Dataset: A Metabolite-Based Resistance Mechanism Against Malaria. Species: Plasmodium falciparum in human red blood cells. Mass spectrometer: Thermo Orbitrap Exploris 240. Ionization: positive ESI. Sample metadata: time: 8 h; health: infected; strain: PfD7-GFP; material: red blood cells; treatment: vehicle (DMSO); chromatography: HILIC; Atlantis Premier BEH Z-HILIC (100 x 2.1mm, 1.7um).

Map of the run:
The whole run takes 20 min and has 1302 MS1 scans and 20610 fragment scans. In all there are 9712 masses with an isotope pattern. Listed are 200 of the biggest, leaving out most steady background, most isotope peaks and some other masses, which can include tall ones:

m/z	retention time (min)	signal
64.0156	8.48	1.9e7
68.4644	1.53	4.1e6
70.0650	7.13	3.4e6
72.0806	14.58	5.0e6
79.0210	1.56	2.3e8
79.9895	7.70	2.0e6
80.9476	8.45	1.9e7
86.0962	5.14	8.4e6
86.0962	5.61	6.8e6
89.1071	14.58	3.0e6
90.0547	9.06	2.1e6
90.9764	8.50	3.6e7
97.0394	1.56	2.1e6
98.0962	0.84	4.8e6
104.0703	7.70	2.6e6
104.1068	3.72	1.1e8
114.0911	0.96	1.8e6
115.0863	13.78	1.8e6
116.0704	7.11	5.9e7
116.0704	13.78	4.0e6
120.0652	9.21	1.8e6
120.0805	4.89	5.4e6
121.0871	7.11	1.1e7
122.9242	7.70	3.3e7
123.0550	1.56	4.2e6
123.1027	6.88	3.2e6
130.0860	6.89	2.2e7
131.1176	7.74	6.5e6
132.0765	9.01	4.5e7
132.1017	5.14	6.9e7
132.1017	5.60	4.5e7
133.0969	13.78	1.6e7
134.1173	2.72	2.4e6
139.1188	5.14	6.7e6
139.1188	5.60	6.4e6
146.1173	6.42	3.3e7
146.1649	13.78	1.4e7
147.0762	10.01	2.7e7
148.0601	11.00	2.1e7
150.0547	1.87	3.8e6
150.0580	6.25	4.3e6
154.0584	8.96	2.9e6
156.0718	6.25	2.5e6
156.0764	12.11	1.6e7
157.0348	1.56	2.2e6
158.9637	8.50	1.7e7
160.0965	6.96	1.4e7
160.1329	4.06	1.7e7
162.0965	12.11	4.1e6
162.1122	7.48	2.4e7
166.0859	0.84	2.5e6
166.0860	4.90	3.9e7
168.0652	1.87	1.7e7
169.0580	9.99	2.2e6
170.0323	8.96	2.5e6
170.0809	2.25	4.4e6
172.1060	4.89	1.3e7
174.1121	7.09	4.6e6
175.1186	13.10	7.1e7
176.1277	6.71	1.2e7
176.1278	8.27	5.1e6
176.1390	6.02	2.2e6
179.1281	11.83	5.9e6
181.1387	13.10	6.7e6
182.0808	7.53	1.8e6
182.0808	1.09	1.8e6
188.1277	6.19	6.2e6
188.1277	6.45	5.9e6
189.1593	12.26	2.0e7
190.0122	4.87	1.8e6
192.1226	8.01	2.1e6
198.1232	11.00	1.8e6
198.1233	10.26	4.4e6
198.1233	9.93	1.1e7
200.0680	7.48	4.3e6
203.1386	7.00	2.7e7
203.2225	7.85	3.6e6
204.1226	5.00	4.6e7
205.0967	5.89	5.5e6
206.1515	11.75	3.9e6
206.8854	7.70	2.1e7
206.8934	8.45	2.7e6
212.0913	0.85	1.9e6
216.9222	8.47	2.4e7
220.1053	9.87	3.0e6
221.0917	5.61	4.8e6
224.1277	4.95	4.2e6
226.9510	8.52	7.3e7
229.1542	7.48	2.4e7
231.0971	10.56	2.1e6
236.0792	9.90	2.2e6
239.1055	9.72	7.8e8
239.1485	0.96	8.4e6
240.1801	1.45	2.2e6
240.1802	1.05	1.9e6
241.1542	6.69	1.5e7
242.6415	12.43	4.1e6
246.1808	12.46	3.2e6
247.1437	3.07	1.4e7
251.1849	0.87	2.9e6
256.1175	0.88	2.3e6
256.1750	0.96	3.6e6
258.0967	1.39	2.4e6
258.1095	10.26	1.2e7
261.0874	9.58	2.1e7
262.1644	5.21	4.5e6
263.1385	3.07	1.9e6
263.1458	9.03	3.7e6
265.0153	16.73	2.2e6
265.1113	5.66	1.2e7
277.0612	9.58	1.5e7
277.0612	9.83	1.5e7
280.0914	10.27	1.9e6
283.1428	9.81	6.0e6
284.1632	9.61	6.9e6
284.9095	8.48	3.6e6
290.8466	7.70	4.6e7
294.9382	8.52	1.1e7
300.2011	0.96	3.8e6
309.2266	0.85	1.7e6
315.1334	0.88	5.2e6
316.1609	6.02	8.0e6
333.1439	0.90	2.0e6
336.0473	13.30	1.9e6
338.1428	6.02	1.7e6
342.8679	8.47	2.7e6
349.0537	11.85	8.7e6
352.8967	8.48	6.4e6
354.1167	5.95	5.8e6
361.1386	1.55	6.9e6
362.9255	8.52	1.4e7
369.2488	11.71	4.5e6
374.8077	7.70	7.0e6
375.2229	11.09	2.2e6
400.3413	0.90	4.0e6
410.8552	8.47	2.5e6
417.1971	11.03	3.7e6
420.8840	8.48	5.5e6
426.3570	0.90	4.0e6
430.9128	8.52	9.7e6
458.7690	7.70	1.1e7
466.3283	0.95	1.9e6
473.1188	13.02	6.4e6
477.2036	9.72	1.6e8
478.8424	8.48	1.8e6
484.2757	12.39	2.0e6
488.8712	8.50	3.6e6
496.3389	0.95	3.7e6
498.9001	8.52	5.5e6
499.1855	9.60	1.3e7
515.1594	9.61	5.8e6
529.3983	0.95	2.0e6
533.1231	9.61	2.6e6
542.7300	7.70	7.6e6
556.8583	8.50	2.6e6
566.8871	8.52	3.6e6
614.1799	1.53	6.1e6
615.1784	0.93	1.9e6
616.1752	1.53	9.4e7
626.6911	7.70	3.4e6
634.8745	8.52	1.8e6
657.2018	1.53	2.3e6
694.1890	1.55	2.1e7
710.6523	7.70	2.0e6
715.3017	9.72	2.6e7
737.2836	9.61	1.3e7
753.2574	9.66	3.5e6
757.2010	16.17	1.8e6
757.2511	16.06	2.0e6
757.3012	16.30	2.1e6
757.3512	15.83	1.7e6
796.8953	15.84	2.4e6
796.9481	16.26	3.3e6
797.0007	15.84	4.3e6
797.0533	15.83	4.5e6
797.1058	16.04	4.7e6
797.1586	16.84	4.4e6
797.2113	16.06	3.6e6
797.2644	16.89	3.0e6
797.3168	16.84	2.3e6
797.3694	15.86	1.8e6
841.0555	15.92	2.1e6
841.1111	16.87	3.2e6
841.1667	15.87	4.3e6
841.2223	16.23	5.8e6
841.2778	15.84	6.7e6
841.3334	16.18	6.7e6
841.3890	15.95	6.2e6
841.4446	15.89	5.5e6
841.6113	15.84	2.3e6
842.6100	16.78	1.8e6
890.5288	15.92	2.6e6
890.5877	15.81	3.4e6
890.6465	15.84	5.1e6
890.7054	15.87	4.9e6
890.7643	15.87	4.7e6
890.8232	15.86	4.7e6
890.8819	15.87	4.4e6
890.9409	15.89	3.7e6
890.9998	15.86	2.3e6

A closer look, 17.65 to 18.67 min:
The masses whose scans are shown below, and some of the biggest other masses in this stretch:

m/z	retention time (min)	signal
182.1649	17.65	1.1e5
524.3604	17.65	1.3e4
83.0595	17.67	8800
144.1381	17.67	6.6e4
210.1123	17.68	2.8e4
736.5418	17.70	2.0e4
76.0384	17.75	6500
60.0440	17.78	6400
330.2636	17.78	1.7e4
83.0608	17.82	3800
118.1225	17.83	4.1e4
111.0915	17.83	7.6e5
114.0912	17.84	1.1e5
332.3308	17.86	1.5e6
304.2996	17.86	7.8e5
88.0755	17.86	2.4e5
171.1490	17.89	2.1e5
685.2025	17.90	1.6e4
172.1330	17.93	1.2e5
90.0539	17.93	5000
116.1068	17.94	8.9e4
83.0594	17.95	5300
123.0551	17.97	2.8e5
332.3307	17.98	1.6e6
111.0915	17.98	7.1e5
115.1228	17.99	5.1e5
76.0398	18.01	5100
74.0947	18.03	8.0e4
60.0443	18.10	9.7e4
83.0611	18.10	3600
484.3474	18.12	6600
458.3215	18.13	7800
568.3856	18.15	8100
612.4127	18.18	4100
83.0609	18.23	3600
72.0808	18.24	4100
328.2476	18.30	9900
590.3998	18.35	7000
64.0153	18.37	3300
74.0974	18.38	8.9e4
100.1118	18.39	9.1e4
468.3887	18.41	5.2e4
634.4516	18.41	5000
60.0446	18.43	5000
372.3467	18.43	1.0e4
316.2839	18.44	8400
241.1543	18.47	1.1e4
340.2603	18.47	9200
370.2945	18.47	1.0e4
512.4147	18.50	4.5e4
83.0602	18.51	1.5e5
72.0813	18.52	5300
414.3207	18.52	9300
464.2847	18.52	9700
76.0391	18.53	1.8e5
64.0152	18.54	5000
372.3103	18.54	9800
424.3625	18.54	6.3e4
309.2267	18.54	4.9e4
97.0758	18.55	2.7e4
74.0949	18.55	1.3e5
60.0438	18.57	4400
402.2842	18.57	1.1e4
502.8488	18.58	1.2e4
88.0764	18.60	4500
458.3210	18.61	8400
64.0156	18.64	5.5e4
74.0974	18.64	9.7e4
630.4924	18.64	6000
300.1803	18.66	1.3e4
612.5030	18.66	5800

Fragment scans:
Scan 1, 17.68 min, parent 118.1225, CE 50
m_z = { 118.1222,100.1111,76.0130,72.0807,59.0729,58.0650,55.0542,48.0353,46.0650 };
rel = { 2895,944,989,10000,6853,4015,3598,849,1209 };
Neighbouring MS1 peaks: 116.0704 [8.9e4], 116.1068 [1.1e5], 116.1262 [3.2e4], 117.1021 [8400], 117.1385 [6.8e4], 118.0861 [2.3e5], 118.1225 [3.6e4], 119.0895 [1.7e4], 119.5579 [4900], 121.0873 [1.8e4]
Composition C6H16NO+; not identified further. Estimated probability 1.00.
Possible structures for C6H16NO [M]+ (probability): 2-methylcholine, CC(O)C[N+](C)(C)C (0.10); not listed (0.90)

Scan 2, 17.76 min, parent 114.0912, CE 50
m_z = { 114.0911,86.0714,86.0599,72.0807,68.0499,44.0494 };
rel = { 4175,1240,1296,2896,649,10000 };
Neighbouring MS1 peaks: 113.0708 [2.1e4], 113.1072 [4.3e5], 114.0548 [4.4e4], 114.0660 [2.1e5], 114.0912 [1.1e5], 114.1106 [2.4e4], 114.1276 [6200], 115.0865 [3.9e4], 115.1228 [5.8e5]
Composition C6H12NO+; not identified further. Estimated probability 0.97.

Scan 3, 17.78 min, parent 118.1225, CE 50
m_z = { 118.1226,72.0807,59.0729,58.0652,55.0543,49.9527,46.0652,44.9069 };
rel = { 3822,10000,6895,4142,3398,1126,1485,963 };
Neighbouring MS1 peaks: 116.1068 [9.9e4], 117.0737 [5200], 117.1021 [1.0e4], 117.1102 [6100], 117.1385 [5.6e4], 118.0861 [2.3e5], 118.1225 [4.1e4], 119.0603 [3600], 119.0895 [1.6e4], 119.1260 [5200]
Composition C6H16NO+; not identified further. Estimated probability 1.00.
Possible structures for C6H16NO [M]+ (probability): 2-methylcholine, CC(O)C[N+](C)(C)C (0.10); not listed (0.90)

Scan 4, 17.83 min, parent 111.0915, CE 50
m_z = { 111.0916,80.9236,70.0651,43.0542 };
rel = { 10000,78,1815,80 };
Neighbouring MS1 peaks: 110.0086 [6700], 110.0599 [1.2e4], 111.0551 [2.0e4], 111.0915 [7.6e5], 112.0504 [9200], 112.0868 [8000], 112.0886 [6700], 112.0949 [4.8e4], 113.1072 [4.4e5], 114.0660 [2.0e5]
Composition C6H11N2+; not identified further. Estimated probability 0.99.

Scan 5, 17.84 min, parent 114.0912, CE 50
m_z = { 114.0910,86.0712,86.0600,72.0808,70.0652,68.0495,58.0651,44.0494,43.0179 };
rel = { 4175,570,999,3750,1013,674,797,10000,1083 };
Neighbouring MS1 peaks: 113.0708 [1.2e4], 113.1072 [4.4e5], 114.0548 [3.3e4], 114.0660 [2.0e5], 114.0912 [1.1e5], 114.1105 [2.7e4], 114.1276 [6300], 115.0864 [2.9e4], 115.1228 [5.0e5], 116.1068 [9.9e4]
Composition C6H12NO+; not identified further. Estimated probability 0.97.

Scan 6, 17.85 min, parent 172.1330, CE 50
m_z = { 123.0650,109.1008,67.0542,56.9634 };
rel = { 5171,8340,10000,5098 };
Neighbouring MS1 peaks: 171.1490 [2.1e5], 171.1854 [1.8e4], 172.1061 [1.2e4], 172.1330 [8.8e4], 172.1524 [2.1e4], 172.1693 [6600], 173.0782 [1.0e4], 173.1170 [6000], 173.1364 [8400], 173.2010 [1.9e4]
Composition C9H18NO2+; not identified further. Estimated probability 0.98.

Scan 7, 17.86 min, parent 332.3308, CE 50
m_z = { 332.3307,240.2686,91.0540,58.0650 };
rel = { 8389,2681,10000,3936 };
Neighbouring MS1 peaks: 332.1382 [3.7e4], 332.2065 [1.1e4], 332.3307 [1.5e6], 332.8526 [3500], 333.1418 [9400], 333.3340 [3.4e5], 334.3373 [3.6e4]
[M]+ of C23H42N: Benzyl-dimethyl-tetradecylammonium, CCCCCCCCCCCCCC[N+](C)(C)Cc1ccccc1, or an isomer much like it. Estimated probability 0.97.

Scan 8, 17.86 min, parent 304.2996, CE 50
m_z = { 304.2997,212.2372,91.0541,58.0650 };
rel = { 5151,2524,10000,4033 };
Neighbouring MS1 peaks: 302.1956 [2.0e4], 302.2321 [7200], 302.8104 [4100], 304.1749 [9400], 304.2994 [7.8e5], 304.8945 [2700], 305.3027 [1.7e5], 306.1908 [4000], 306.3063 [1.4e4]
[M]+ of C21H38N: Benzododecinium, CCCCCCCCCCCC[N+](C)(C)Cc1ccccc1, or an isomer much like it. Estimated probability 0.97. Class: Benzene and substituted derivatives.

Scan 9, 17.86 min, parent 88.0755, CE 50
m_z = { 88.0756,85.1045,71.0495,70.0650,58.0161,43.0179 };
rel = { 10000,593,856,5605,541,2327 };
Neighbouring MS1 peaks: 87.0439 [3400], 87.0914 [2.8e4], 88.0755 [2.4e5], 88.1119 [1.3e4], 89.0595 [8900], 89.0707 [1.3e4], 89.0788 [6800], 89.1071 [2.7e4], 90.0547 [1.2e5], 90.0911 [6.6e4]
Composition C4H10NO+; not identified further. Estimated probability 1.00.

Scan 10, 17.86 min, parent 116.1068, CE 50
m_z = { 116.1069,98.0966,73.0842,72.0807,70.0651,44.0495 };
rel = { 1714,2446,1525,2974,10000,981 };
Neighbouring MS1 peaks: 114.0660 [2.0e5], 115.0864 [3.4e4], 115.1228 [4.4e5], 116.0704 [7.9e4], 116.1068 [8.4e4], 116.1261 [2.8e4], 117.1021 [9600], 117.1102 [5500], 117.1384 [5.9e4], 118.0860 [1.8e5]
Composition C6H14NO+; not identified further. Estimated probability 1.00.

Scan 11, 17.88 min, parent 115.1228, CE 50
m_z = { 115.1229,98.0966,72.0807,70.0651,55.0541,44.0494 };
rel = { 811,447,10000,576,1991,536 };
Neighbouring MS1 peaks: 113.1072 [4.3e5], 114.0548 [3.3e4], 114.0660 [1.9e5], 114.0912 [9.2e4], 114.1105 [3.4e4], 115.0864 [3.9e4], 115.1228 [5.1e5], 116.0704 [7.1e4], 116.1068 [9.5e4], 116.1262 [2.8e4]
Ion C6H15N2+, likely [M+H]+ of C6H14N2; structure open. Estimated probability 0.74.
Possible structures for C6H14N2 [M+H]+ (probability): 2,4,5-trimethylimidazolidine, CC1NC(C)C(C)N1 (0.05); 2-methyl-1,3-diazepane, CC1NCCCCN1 (0.04); N'-ethenylbutane-1,4-diamine, C=CNCCCCN (0.04); 2-(aziridin-1-yl)-2-methylpropan-1-amine, CC(C)(CN)N1CC1 (0.03); not listed (0.84)

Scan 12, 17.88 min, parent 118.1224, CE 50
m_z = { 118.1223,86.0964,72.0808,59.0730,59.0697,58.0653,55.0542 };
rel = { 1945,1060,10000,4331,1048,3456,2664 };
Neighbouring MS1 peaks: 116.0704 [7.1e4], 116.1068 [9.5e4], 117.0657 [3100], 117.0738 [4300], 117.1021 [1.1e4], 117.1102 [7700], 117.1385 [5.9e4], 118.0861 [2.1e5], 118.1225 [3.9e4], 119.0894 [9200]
Composition C6H16NO+; not identified further. Estimated probability 1.00.
Possible structures (probability): 2-methylcholine, CC(O)C[N+](C)(C)C as [M]+ (0.12); N,N-Diethylethanolamine, CCN(CC)CCO as [M+H]+ (0.03); not listed (0.85)

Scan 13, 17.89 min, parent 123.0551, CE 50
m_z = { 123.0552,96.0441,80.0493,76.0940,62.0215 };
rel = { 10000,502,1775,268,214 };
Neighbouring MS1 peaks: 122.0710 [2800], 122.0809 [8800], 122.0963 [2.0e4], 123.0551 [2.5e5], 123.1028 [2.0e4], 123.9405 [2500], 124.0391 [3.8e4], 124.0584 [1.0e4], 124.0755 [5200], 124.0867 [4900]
Ion C6H7N2O+, likely [M+H]+ of C6H6N2O; structure open. Estimated probability 0.94.
Possible structures for C6H6N2O [M+H]+ (probability): Nicotinamide, NC(=O)c1cccnc1 (0.49); Isonicotinamide, NC(=O)c1ccncc1 (0.36); not listed (0.15)

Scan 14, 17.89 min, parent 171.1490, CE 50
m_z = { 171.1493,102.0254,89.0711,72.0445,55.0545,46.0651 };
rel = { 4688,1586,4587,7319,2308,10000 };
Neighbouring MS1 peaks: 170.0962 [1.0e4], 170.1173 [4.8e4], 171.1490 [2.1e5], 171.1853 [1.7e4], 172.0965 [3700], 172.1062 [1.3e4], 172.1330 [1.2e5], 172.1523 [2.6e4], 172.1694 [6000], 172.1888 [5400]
Ion C9H19N2O+, likely [M+H]+ of C9H18N2O; structure open. Estimated probability 0.99. Class: Organic carbonic acids and derivatives.
Possible structures for C9H18N2O [M+H]+ (probability): 3-Cyclohexyl-1,1-dimethylurea, CN(C)C(=O)NC1CCCCC1 (0.31); not listed (0.69)

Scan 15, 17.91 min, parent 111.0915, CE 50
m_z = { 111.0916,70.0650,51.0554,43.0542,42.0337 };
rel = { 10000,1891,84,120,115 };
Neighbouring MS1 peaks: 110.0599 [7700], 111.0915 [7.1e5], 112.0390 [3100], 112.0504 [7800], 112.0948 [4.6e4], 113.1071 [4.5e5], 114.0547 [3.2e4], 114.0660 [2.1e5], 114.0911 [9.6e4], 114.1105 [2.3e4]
Composition C6H11N2+; not identified further. Estimated probability 0.99.

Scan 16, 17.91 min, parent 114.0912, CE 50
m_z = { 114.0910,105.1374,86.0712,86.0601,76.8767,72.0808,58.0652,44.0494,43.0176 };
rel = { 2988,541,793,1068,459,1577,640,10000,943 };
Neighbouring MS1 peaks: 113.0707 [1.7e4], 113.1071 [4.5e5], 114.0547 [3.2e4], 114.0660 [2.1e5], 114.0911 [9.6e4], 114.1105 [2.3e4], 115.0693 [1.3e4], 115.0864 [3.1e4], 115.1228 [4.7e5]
Composition C6H12NO+; not identified further. Estimated probability 0.97.

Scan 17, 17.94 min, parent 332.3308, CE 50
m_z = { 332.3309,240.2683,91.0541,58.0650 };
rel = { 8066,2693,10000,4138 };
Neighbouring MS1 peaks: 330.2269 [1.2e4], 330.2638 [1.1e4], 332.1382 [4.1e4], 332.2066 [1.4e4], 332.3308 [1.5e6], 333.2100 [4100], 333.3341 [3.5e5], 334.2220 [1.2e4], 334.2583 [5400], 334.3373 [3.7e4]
Composition C23H42N+; not identified further. Estimated probability 1.00.

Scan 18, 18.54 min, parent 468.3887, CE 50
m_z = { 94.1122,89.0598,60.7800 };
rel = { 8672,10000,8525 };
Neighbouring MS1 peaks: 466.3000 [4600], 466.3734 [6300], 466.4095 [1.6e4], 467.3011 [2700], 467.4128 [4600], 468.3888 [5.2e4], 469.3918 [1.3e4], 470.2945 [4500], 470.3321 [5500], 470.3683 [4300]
Ion formula probably C24H54NO7+. A better scan would help confirm this. Some main peaks are unassigned, so the spectrum may be mixed.

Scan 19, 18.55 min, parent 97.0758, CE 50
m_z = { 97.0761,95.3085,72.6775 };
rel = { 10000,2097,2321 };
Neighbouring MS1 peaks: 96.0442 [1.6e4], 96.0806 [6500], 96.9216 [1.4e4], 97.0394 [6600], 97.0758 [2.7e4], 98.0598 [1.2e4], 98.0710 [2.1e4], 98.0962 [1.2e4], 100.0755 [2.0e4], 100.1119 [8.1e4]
Ion formula probably C5H9N2+. Possibly formed in the source.

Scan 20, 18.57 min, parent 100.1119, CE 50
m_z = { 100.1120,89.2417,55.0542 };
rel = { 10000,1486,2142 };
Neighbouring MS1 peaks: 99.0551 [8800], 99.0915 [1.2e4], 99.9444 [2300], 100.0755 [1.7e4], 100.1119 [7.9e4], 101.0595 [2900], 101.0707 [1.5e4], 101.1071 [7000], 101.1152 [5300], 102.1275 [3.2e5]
Losses from the precursor: C2H7N to 55.0542. Composition C6H14N+; not identified further. A better scan would help confirm this. Estimated probability 0.98.

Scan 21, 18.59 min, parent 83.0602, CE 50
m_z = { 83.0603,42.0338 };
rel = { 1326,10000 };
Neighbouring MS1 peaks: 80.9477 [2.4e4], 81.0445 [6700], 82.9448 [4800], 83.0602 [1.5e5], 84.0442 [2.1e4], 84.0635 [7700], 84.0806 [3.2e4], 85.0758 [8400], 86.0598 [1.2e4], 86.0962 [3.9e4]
Composition C4H7N2+; not identified further. A better scan would help confirm this. Estimated probability 0.97.

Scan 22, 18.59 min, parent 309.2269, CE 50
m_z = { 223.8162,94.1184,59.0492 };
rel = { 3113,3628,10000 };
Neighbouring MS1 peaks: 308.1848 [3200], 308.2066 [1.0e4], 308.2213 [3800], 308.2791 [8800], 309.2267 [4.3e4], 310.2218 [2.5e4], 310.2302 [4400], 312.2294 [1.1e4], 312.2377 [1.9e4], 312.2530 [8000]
Ion formula probably C15H33O6+. Estimated probability 0.51.
Possible structures for C15H32O6 [M+H]+ (probability): PPG (5), CC(O)COC(C)COC(C)COC(C)COC(C)CO (0.42); not listed (0.58)

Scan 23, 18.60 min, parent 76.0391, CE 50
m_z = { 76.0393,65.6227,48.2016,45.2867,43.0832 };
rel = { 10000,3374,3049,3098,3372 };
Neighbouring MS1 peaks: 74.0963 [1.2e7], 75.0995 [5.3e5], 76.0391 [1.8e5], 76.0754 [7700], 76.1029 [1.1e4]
Ion formula probably C2H6NO2+. A better scan would help confirm this. Some main peaks are unassigned, so the spectrum may be mixed.

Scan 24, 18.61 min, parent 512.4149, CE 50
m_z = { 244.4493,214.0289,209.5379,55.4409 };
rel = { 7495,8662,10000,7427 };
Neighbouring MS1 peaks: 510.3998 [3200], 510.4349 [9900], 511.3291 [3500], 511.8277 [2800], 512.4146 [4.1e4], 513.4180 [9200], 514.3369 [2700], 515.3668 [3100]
Ion formula probably C26H58NO8+. A better scan would help confirm this. Some main peaks are unassigned, so the spectrum may be mixed.

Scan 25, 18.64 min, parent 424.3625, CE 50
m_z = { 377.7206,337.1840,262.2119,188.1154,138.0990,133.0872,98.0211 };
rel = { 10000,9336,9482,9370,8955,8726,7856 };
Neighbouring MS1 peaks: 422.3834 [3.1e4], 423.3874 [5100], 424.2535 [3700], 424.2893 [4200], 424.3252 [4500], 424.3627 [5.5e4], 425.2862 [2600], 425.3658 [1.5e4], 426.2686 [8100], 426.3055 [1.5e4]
Ion formula probably C22H50NO6+. A better scan would help confirm this. Some main peaks are unassigned, so the spectrum may be mixed.

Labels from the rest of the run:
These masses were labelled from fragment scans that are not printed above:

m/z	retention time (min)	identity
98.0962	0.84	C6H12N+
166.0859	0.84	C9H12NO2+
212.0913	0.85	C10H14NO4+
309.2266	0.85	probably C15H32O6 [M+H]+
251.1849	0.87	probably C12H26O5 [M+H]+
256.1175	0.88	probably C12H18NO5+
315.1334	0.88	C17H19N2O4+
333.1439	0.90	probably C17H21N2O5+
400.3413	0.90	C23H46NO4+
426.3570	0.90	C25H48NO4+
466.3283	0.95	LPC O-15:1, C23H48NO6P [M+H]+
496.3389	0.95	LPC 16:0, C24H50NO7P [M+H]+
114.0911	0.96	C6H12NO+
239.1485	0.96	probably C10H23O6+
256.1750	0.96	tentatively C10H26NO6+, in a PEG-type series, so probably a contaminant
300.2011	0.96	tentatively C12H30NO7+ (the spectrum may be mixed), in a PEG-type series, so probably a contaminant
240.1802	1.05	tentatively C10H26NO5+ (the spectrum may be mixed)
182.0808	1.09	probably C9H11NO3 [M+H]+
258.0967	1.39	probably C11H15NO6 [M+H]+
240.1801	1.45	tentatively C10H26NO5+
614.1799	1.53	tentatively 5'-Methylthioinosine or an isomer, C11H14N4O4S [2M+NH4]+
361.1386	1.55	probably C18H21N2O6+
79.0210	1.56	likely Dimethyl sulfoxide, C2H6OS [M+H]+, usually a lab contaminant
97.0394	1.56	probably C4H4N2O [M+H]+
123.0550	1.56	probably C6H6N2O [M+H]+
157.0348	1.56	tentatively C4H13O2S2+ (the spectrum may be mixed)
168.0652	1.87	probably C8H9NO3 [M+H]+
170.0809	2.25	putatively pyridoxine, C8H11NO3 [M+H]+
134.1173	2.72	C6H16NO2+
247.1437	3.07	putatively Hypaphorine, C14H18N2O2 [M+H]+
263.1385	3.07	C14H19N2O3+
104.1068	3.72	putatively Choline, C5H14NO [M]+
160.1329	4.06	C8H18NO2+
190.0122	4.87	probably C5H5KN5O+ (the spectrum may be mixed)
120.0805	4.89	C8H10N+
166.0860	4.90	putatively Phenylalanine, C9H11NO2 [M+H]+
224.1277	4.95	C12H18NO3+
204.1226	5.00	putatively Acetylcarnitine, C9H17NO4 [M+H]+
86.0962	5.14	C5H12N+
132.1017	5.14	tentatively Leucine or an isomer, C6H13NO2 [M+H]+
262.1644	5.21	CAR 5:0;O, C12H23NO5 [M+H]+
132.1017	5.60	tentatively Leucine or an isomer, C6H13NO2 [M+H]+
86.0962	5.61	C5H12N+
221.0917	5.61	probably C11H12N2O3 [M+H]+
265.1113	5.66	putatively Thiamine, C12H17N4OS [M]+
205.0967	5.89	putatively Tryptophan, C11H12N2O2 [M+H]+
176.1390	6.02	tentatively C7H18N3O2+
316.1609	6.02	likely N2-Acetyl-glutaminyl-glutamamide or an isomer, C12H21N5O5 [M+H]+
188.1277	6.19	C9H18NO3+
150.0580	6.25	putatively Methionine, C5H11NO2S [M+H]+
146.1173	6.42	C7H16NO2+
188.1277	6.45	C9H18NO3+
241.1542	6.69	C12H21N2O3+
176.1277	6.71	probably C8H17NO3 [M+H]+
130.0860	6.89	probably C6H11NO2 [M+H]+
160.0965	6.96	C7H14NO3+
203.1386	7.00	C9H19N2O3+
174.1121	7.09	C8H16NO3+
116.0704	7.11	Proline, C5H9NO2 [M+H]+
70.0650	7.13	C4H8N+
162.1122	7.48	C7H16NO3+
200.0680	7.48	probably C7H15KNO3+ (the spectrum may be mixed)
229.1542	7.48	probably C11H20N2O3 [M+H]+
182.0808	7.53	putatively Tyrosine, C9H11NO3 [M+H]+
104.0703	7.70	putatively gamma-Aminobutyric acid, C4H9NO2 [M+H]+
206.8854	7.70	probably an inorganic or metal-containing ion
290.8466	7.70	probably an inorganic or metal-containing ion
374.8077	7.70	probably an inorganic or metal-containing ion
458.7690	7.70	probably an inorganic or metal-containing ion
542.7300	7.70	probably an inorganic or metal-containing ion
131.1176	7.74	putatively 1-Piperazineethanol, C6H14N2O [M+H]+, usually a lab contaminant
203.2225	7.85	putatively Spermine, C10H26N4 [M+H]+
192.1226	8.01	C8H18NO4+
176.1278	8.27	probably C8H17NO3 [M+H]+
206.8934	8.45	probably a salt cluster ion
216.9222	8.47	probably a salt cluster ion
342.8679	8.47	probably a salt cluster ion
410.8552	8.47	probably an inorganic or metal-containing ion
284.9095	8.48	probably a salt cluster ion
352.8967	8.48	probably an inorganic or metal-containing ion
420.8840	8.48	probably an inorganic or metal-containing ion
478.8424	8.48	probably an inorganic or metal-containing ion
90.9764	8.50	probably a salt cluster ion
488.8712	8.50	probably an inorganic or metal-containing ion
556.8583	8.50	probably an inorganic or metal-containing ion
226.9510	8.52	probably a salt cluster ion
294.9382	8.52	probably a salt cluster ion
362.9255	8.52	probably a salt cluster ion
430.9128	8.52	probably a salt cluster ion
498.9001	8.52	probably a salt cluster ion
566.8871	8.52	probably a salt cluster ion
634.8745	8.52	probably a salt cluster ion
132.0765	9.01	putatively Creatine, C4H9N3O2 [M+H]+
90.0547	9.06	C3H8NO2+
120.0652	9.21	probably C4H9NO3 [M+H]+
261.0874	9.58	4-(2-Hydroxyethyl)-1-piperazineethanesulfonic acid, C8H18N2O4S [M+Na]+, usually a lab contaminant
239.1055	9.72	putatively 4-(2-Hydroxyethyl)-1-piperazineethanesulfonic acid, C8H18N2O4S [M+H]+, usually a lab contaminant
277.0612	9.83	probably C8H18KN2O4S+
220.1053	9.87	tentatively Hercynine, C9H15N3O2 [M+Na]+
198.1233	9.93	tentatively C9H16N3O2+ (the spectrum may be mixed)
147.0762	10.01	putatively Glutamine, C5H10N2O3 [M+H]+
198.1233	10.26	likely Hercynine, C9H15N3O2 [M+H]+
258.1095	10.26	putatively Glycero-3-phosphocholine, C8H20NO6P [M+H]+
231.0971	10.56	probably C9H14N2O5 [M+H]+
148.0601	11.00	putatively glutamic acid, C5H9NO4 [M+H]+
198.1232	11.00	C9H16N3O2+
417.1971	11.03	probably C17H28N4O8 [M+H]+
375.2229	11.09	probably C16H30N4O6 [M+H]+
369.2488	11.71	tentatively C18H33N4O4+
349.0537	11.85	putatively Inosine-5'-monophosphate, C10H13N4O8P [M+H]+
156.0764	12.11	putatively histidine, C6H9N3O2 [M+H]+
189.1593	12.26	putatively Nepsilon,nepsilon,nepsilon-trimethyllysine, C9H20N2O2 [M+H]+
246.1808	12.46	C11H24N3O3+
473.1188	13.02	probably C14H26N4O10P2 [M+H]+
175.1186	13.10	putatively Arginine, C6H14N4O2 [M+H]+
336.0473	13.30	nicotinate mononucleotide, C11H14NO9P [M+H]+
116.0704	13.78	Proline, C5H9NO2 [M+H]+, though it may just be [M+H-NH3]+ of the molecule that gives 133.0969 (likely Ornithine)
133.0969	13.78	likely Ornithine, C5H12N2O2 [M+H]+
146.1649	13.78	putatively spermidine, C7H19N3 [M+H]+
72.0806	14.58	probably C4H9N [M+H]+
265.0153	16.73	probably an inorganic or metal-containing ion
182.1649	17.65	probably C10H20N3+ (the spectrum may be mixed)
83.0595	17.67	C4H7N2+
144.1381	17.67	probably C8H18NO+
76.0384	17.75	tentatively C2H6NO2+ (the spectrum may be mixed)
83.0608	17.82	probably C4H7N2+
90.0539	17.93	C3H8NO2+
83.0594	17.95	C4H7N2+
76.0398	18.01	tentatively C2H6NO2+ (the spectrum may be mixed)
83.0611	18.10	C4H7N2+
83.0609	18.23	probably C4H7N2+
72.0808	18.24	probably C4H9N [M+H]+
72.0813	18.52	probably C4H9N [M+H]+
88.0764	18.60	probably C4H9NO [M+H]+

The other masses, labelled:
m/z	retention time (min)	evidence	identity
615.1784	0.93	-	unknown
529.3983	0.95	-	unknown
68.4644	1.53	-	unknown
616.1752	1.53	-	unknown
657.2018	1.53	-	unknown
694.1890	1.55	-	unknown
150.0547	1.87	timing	probably [M+H-H2O]+ of the molecule that gives 168.0652 (C8H9NO3)
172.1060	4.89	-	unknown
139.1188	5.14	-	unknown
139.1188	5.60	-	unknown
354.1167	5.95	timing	probably [M+K]+ of the molecule that gives 316.1609 (likely N2-Acetyl-glutaminyl-glutamamide or an isomer)
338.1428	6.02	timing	probably [M+Na]+ of the molecule that gives 316.1609 (likely N2-Acetyl-glutaminyl-glutamamide or an isomer)
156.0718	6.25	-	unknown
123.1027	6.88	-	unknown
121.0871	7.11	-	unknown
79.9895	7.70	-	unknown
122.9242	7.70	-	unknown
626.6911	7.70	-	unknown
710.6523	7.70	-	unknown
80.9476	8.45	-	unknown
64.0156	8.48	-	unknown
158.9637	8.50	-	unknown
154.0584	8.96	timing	probably [M+Na]+ of the molecule that gives 132.0765 (putatively Creatine)
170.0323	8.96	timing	probably [M+K]+ of the molecule that gives 132.0765 (putatively Creatine)
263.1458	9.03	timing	probably [2M+H]+ of the molecule that gives 132.0765 (putatively Creatine)
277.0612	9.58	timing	probably [M+K]+ of the molecule that gives 261.0874 (C8H18N2O4S), usually a lab contaminant
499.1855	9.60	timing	probably [2M+Na]+ of the molecule that gives 261.0874 (C8H18N2O4S), usually a lab contaminant
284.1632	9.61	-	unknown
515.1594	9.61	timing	probably [2M+K]+ of the molecule that gives 261.0874 (C8H18N2O4S), usually a lab contaminant
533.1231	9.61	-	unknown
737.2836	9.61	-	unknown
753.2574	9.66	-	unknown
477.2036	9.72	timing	probably [2M+H]+ of the molecule that gives 239.1055 (C8H18N2O4S), usually a lab contaminant
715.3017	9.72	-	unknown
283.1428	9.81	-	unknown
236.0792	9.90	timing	probably [M+K]+ of the molecule that gives 220.1053 (tentatively Hercynine)
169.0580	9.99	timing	probably [M+Na]+ of the molecule that gives 147.0762 (putatively Glutamine)
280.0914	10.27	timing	probably [M+Na]+ of the molecule that gives 258.1095 (putatively Glycero-3-phosphocholine)
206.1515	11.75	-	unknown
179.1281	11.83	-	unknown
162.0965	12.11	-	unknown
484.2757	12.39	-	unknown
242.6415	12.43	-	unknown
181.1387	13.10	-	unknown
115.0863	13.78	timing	probably [M+H-H2O]+ of the molecule that gives 133.0969 (likely Ornithine)
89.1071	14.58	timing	probably [M+NH4]+ of the molecule that gives 72.0806 (C4H9N)
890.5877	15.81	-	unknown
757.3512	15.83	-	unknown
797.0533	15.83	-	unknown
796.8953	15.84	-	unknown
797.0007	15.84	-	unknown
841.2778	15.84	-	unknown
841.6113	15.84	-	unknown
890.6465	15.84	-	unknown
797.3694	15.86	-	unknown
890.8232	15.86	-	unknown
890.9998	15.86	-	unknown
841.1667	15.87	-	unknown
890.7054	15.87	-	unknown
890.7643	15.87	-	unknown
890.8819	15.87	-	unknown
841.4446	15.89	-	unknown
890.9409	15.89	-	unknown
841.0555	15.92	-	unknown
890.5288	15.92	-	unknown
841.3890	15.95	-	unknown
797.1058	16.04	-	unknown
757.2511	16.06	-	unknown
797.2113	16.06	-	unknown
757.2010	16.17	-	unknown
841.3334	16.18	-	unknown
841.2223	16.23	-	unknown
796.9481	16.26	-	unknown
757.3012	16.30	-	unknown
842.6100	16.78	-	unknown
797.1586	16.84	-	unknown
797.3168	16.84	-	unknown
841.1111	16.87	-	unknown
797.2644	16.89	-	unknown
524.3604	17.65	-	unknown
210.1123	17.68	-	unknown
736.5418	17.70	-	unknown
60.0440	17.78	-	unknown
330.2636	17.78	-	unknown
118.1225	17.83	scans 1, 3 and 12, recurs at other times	C6H16NO+ (perhaps background, or a peak's tail)
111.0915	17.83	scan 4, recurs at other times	C6H11N2+ (perhaps background, or a peak's tail)
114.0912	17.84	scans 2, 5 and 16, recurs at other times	C6H12NO+ (perhaps background, or a peak's tail)
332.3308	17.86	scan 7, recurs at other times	Benzyl-dimethyl-tetradecylammonium or an isomer, C23H42N [M]+, usually a lab contaminant (perhaps background, or a peak's tail)
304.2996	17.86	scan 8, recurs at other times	Benzododecinium or an isomer, C21H38N [M]+, usually a lab contaminant (perhaps background, or a peak's tail)
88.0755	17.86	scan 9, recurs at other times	C4H10NO+ (perhaps background, or a peak's tail)
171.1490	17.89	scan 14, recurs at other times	probably C9H18N2O [M+H]+ (perhaps background, or a peak's tail)
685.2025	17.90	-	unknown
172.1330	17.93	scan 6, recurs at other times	C9H18NO2+ (perhaps background, or a peak's tail)
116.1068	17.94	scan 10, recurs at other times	C6H14NO+ (perhaps background, or a peak's tail)
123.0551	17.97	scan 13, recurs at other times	probably C6H6N2O [M+H]+ (perhaps background, or a peak's tail)
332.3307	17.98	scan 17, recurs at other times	C23H42N+ (perhaps background, or a peak's tail)
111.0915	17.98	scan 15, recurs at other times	C6H11N2+ (perhaps background, or a peak's tail)
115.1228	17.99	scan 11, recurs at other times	probably C6H14N2 [M+H]+ (perhaps background, or a peak's tail)
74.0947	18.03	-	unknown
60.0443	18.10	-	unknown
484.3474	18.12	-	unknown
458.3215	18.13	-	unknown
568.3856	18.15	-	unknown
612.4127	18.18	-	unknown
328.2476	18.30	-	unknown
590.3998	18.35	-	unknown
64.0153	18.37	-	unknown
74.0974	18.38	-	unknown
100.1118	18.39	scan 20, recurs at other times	probably C6H14N+ (perhaps background, or a peak's tail)
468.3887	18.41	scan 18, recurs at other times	tentatively C24H54NO7+ (the spectrum may be mixed) (perhaps background, or a peak's tail)
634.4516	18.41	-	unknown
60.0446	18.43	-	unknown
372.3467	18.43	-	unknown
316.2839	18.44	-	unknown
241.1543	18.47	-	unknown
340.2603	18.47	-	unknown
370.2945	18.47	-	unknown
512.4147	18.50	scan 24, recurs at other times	tentatively C26H58NO8+ (the spectrum may be mixed) (perhaps background, or a peak's tail)
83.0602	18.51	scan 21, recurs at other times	probably C4H7N2+ (perhaps background, or a peak's tail)
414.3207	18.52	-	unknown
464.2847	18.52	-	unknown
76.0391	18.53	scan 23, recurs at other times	tentatively C2H6NO2+ (the spectrum may be mixed) (perhaps background, or a peak's tail)
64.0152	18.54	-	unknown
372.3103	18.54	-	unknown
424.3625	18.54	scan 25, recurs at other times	tentatively C22H50NO6+ (the spectrum may be mixed) (perhaps background, or a peak's tail)
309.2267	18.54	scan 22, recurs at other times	tentatively C15H33O6+ (perhaps background, or a peak's tail)
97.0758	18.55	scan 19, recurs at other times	tentatively C5H9N2+ (perhaps background, or a peak's tail)
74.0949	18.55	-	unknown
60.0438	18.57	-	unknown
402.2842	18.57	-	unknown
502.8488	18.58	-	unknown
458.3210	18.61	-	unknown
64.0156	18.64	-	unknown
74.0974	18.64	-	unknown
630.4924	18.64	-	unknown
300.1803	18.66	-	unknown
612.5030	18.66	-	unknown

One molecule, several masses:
- At 1.87 min, 2 masses probably come from one molecule, C8H9NO3: 168.0652 [M+H]+ and 150.0547 [M+H-H2O]+.
- At 6.02 min, 3 masses probably come from one molecule, likely N2-Acetyl-glutaminyl-glutamamide or an isomer (C12H21N5O5): 316.1609 [M+H]+, 338.1428 [M+Na]+ and 354.1167 [M+K]+.
- At 9.01 min, 4 masses probably come from one molecule, putatively Creatine (C4H9N3O2): 132.0765 [M+H]+, 154.0584 [M+Na]+, 170.0323 [M+K]+ and 263.1458 [2M+H]+.
- At 9.58 min, 4 masses probably come from one molecule, 4-(2-Hydroxyethyl)-1-piperazineethanesulfonic acid (C8H18N2O4S), usually a lab contaminant: 261.0874 [M+Na]+, 277.0612 [M+K]+, 499.1855 [2M+Na]+ and 515.1594 [2M+K]+.
- At 9.72 min, 2 masses probably come from one molecule, putatively 4-(2-Hydroxyethyl)-1-piperazineethanesulfonic acid (C8H18N2O4S), usually a lab contaminant: 239.1055 [M+H]+ and 477.2036 [2M+H]+.
- At 9.87 min, 2 masses probably come from one molecule, tentatively Hercynine (C9H15N3O2): 220.1053 [M+Na]+ and 236.0792 [M+K]+.
- At 10.01 min, 2 masses probably come from one molecule, putatively Glutamine (C5H10N2O3): 147.0762 [M+H]+ and 169.0580 [M+Na]+.
- At 10.26 min, 2 masses probably come from one molecule, putatively Glycero-3-phosphocholine (C8H20NO6P): 258.1095 [M+H]+ and 280.0914 [M+Na]+.
- At 13.78 min, 2 masses probably come from one molecule, likely Ornithine (C5H12N2O2): 133.0969 [M+H]+ and 115.0863 [M+H-H2O]+.
- At 14.58 min, 2 masses probably come from one molecule, C4H9N: 72.0806 [M+H]+ and 89.1071 [M+NH4]+.